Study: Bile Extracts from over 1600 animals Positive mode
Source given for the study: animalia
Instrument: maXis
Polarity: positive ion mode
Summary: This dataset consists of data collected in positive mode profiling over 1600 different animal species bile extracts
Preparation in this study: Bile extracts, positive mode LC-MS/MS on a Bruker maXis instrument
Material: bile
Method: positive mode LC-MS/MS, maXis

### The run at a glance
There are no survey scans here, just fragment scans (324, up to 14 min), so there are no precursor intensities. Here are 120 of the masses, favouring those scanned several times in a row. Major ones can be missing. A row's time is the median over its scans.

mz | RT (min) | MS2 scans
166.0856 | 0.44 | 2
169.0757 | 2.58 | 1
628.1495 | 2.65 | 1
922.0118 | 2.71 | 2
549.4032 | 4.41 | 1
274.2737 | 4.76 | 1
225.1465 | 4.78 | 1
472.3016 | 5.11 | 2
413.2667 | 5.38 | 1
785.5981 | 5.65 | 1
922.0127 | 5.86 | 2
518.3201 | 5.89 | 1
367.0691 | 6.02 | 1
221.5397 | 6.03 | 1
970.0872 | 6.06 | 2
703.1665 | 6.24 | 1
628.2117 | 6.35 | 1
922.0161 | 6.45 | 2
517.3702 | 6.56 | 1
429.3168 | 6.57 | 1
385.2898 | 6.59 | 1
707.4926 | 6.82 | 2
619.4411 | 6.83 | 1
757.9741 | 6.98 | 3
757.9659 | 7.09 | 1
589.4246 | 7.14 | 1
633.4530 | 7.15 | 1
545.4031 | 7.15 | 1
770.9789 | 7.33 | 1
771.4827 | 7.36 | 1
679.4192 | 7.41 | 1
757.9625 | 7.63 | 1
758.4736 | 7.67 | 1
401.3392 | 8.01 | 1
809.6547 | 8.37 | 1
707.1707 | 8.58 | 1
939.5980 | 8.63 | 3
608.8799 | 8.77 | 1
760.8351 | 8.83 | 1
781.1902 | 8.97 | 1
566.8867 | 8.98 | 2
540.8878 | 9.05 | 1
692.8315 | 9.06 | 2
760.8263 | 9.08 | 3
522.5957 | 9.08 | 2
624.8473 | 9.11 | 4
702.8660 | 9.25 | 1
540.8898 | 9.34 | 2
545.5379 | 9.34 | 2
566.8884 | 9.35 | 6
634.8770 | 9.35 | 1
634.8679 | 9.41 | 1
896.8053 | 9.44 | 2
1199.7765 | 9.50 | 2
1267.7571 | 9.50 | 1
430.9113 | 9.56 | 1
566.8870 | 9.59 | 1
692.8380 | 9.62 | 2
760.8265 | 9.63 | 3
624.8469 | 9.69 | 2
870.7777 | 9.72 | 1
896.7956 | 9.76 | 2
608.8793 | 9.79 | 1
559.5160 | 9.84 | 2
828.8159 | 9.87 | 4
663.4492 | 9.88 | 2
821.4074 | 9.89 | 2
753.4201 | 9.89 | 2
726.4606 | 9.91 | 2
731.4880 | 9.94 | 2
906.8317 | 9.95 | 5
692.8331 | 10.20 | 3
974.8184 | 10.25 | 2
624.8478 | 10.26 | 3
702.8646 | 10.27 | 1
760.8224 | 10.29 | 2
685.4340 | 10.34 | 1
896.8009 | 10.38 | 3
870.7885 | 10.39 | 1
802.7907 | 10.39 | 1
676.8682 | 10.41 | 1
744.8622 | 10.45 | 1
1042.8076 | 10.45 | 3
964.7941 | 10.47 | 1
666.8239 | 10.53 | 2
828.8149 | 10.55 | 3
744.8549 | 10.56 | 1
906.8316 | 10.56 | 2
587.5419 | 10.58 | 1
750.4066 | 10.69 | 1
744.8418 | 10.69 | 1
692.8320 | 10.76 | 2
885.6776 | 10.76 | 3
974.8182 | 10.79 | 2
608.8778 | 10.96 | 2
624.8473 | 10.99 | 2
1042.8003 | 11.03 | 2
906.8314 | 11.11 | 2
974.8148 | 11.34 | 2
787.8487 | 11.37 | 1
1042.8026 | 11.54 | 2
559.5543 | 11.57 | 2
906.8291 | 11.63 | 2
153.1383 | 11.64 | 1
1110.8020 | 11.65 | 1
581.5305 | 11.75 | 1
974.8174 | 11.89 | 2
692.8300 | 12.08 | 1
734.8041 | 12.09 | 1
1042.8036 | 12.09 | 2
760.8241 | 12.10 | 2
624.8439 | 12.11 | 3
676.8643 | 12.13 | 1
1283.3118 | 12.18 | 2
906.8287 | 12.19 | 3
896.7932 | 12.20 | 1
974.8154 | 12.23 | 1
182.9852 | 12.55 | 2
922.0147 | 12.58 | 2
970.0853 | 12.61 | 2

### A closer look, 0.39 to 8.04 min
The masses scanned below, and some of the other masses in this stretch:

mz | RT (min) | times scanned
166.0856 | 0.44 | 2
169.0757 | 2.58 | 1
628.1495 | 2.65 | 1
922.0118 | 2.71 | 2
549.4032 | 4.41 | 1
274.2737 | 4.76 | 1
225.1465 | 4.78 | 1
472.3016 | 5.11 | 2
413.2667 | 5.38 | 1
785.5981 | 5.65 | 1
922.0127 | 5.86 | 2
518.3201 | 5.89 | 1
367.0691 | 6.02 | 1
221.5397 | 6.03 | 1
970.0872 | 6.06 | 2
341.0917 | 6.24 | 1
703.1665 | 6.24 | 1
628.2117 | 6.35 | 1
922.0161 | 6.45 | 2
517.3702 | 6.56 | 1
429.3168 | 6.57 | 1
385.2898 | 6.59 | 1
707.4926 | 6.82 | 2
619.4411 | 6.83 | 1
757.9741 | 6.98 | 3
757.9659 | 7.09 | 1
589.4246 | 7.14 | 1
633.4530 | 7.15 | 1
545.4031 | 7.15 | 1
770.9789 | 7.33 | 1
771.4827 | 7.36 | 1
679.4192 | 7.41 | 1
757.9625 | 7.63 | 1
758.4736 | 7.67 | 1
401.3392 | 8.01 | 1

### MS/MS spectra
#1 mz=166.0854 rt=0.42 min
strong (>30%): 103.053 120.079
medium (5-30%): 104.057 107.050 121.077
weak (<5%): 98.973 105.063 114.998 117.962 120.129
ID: Best structure, with high confidence: Phenylalanine, NC(Cc1ccccc1)C(=O)O (C9H11NO2, [M+H]+). (p = 0.91). Likely class: Carboxylic acids and derivatives.
Peak assignments:
103.053 C8H7+ (CH5NO2 lost)
107.050 C7H7O+ (C2H5NO lost)
120.079 C8H10N+ phenylalanine immonium
Ranked candidates for C9H11NO2 [M+H]+:
Phenylalanine, NC(Cc1ccccc1)C(=O)O (91%)
not listed (9%)

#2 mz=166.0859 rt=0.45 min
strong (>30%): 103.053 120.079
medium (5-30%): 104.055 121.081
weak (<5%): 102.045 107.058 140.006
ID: Best structure, with high confidence: Phenylalanine, NC(Cc1ccccc1)C(=O)O (C9H11NO2, [M+H]+). (p = 0.92).
Peak assignments:
103.053 C8H7+ (CH5NO2 lost)
120.079 C8H10N+ phenylalanine immonium
Ranked candidates for C9H11NO2 [M+H]+:
Phenylalanine, NC(Cc1ccccc1)C(=O)O (92%)
not listed (8%)

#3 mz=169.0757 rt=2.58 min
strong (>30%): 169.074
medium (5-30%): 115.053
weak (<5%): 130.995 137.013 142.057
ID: Ion C11H9N2+, likely [M+H]+ of C11H8N2; structure open. (p = 0.92).
Peak assignments:
115.053 C9H7+ (C2H2N2 lost)
169.074 C11H9N2+ (precursor)
Ranked candidates for C11H8N2 [M+H]+:
Norharman, c1ccc2c(c1)[nH]c1cnccc12 (44%)
Carboline, c1ccc2c(c1)[nH]c1ncccc12 (6%)
not listed (50%)

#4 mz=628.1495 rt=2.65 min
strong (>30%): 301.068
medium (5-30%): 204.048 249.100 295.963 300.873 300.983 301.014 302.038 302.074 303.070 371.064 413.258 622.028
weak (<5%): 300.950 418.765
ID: Ranked ion formulas (unconfirmed): C26H30NO17+ 0.60. If C26H30NO17+: assigned product ions: 303.070 C12H15O9+, 302.038 C7H12NO12+, 301.068 C16H13O6+, 204.048 C7H10NO6+.

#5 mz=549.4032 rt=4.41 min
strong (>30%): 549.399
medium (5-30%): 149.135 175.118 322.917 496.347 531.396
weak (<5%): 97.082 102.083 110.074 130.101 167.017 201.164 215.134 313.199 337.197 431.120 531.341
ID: Ion formula C30H53N4O5+; adduct and structure open. This scan alone may not settle the call.

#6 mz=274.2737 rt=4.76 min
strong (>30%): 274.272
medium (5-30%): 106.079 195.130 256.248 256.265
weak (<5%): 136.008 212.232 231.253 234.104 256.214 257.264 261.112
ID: Best ion formula, uncertain: C16H36NO2+.

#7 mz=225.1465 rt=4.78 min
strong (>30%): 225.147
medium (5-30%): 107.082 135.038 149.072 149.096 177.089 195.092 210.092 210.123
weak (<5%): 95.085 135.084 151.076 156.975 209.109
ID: Ion formula C13H21O3+; adduct and structure open. This scan alone may not settle the call.

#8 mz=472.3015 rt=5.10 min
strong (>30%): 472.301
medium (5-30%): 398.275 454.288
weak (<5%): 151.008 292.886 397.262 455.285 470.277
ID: glycodeoxycholic acid, CC(CCC(=O)NCC(=O)O)C1CCC2C3CCC4CC(O)CCC4(C)C3CC(O)C12C or a close isomer (C26H43NO5, [M+Na]+). (p = 0.90).
Peak assignments:
454.288 C26H41NNaO4+ (H2O lost)
472.301 C26H43NNaO5+ (precursor)
Ranked candidates for C26H43NO5 [M+Na]+:
glycodeoxycholic acid, CC(CCC(=O)NCC(=O)O)C1CCC2C3CCC4CC(O)CCC4(C)C3CC(O)C12C (33%)
Glycoursodeoxycholic acid, CC(CCC(=O)NCC(=O)O)C1CCC2C3C(O)CC4CC(O)CCC4(C)C3CCC12C (4%)
Glycohyodeoxycholic acid, CC(CCC(=O)NCC(=O)O)C1CCC2C3CC(O)C4CC(O)CCC4(C)C3CCC12C (4%)
not listed (59%)

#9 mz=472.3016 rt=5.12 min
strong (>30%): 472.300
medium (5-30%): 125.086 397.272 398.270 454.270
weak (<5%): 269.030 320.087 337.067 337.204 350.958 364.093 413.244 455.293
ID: Ion formula C26H43NNaO5+; adduct and structure open. This scan alone may not settle the call.

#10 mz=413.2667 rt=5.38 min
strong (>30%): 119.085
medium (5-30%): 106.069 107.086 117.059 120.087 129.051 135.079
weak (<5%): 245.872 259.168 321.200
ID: Tentatively 7alpha-hydroxy-3-oxo-5beta-cholan-24-oate, CC(CCC(=O)O)C1CCC2C3C(O)CC4CC(=O)CCC4(C)C3CCC12C or a related isomer (C24H38O4, [M+Na]+). (p = 0.55).
Peak assignments:
107.086 C8H11+
119.085 C9H11+
129.051 C4H10NaO3+
135.079 C7H12NaO+
321.200 C17H30NaO4+ (C7H8 lost)
Ranked candidates for C24H38O4 [M+Na]+:
7alpha-hydroxy-3-oxo-5beta-cholan-24-oate, CC(CCC(=O)O)C1CCC2C3C(O)CC4CC(=O)CCC4(C)C3CCC12C (26%)
CC(CCC(=O)O)C1CCC2C3CC(=O)C4CC(O)CCC4(C)C3CCC12C (17%)
Apocholic acid, CC(CCC(=O)O)C1CCC2=C3CCC4CC(O)CCC4(C)C3CC(O)C21C (13%)
3beta-Hydroxy-11-oxo-5beta-cholan-24-oic Acid, CC(CCC(=O)O)C1CCC2C3CCC4CC(O)CCC4(C)C3C(=O)CC12C (7%)
not listed (37%)

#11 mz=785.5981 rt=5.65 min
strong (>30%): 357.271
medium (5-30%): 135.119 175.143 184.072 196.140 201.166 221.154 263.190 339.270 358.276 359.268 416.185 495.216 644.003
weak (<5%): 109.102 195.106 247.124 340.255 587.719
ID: Ion formula C48H81O8+; adduct and structure open. This scan alone may not settle the call. Much of the strong signal is not assigned to this ion.

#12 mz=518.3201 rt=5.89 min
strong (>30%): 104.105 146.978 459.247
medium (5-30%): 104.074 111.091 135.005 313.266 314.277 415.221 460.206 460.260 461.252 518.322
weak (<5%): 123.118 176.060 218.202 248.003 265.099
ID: A weak lead: LPC 16:0, C24H50NO7P, [M+Na]+. (p = 0.57).
Peak assignments:
123.118 C9H15+
415.221 C19H37NaO6P+ (C5H13NO lost)
459.247 C21H41NaO7P+ (C3H9N lost)
518.322 C24H50NNaO7P+ (precursor)

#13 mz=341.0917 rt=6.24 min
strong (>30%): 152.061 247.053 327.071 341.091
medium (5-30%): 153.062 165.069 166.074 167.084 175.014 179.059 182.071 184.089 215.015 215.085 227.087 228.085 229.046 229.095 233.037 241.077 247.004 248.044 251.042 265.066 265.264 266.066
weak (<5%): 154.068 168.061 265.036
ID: Best ion formula, uncertain: C19H18O4P+.

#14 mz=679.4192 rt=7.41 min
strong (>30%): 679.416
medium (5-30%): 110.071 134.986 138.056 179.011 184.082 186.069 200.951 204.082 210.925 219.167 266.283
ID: Best ion formula, uncertain: C39H60NaO8+. This scan alone may not settle the call.

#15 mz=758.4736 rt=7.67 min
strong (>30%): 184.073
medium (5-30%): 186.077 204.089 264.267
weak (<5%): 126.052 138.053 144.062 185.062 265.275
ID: Best ion formula, uncertain: C43H69NO8P+. (p = 0.59).
Peak assignments:
184.073 C5H15NO4P+
264.267 C18H34N+

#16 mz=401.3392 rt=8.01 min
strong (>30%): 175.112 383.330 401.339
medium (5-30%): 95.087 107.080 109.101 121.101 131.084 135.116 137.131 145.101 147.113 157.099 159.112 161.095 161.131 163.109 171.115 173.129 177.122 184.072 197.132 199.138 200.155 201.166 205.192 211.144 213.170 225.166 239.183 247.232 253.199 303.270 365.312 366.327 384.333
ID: Mass differences fit H2O to 383.330. Fragments with one fitting formula: 107.080 C3H11N2O2+, 95.087 C7H11+.

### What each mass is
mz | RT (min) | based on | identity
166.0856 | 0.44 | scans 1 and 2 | Phenylalanine, C9H11NO2 [M+H]+
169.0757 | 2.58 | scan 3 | probably C11H8N2 [M+H]+
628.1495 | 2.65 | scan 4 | unknown
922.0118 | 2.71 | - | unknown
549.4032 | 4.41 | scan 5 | probably C30H53N4O5+
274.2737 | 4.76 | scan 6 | tentatively C16H36NO2+
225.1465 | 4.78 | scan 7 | probably C13H21O3+
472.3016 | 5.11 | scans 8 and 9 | glycodeoxycholic acid or an isomer, C26H43NO5 [M+Na]+
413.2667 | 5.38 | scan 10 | tentatively 7alpha-hydroxy-3-oxo-5beta-cholan-24-oate or an isomer, C24H38O4 [M+Na]+
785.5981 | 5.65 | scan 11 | probably C48H81O8+ (the spectrum may be mixed)
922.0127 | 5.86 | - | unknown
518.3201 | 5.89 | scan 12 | tentatively LPC 16:0, C24H50NO7P [M+Na]+
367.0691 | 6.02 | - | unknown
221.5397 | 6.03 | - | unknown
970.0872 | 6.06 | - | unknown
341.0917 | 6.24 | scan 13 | tentatively C19H18O4P+
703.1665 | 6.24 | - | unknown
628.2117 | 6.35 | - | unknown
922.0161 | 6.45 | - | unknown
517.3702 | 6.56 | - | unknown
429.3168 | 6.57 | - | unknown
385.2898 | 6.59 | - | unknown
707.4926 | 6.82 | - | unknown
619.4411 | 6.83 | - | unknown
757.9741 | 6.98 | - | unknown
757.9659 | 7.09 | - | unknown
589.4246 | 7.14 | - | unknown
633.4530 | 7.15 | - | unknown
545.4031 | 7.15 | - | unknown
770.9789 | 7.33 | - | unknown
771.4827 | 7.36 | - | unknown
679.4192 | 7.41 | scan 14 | tentatively C39H60NaO8+
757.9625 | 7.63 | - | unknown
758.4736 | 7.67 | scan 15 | tentatively C43H69NO8P+
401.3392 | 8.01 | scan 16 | unknown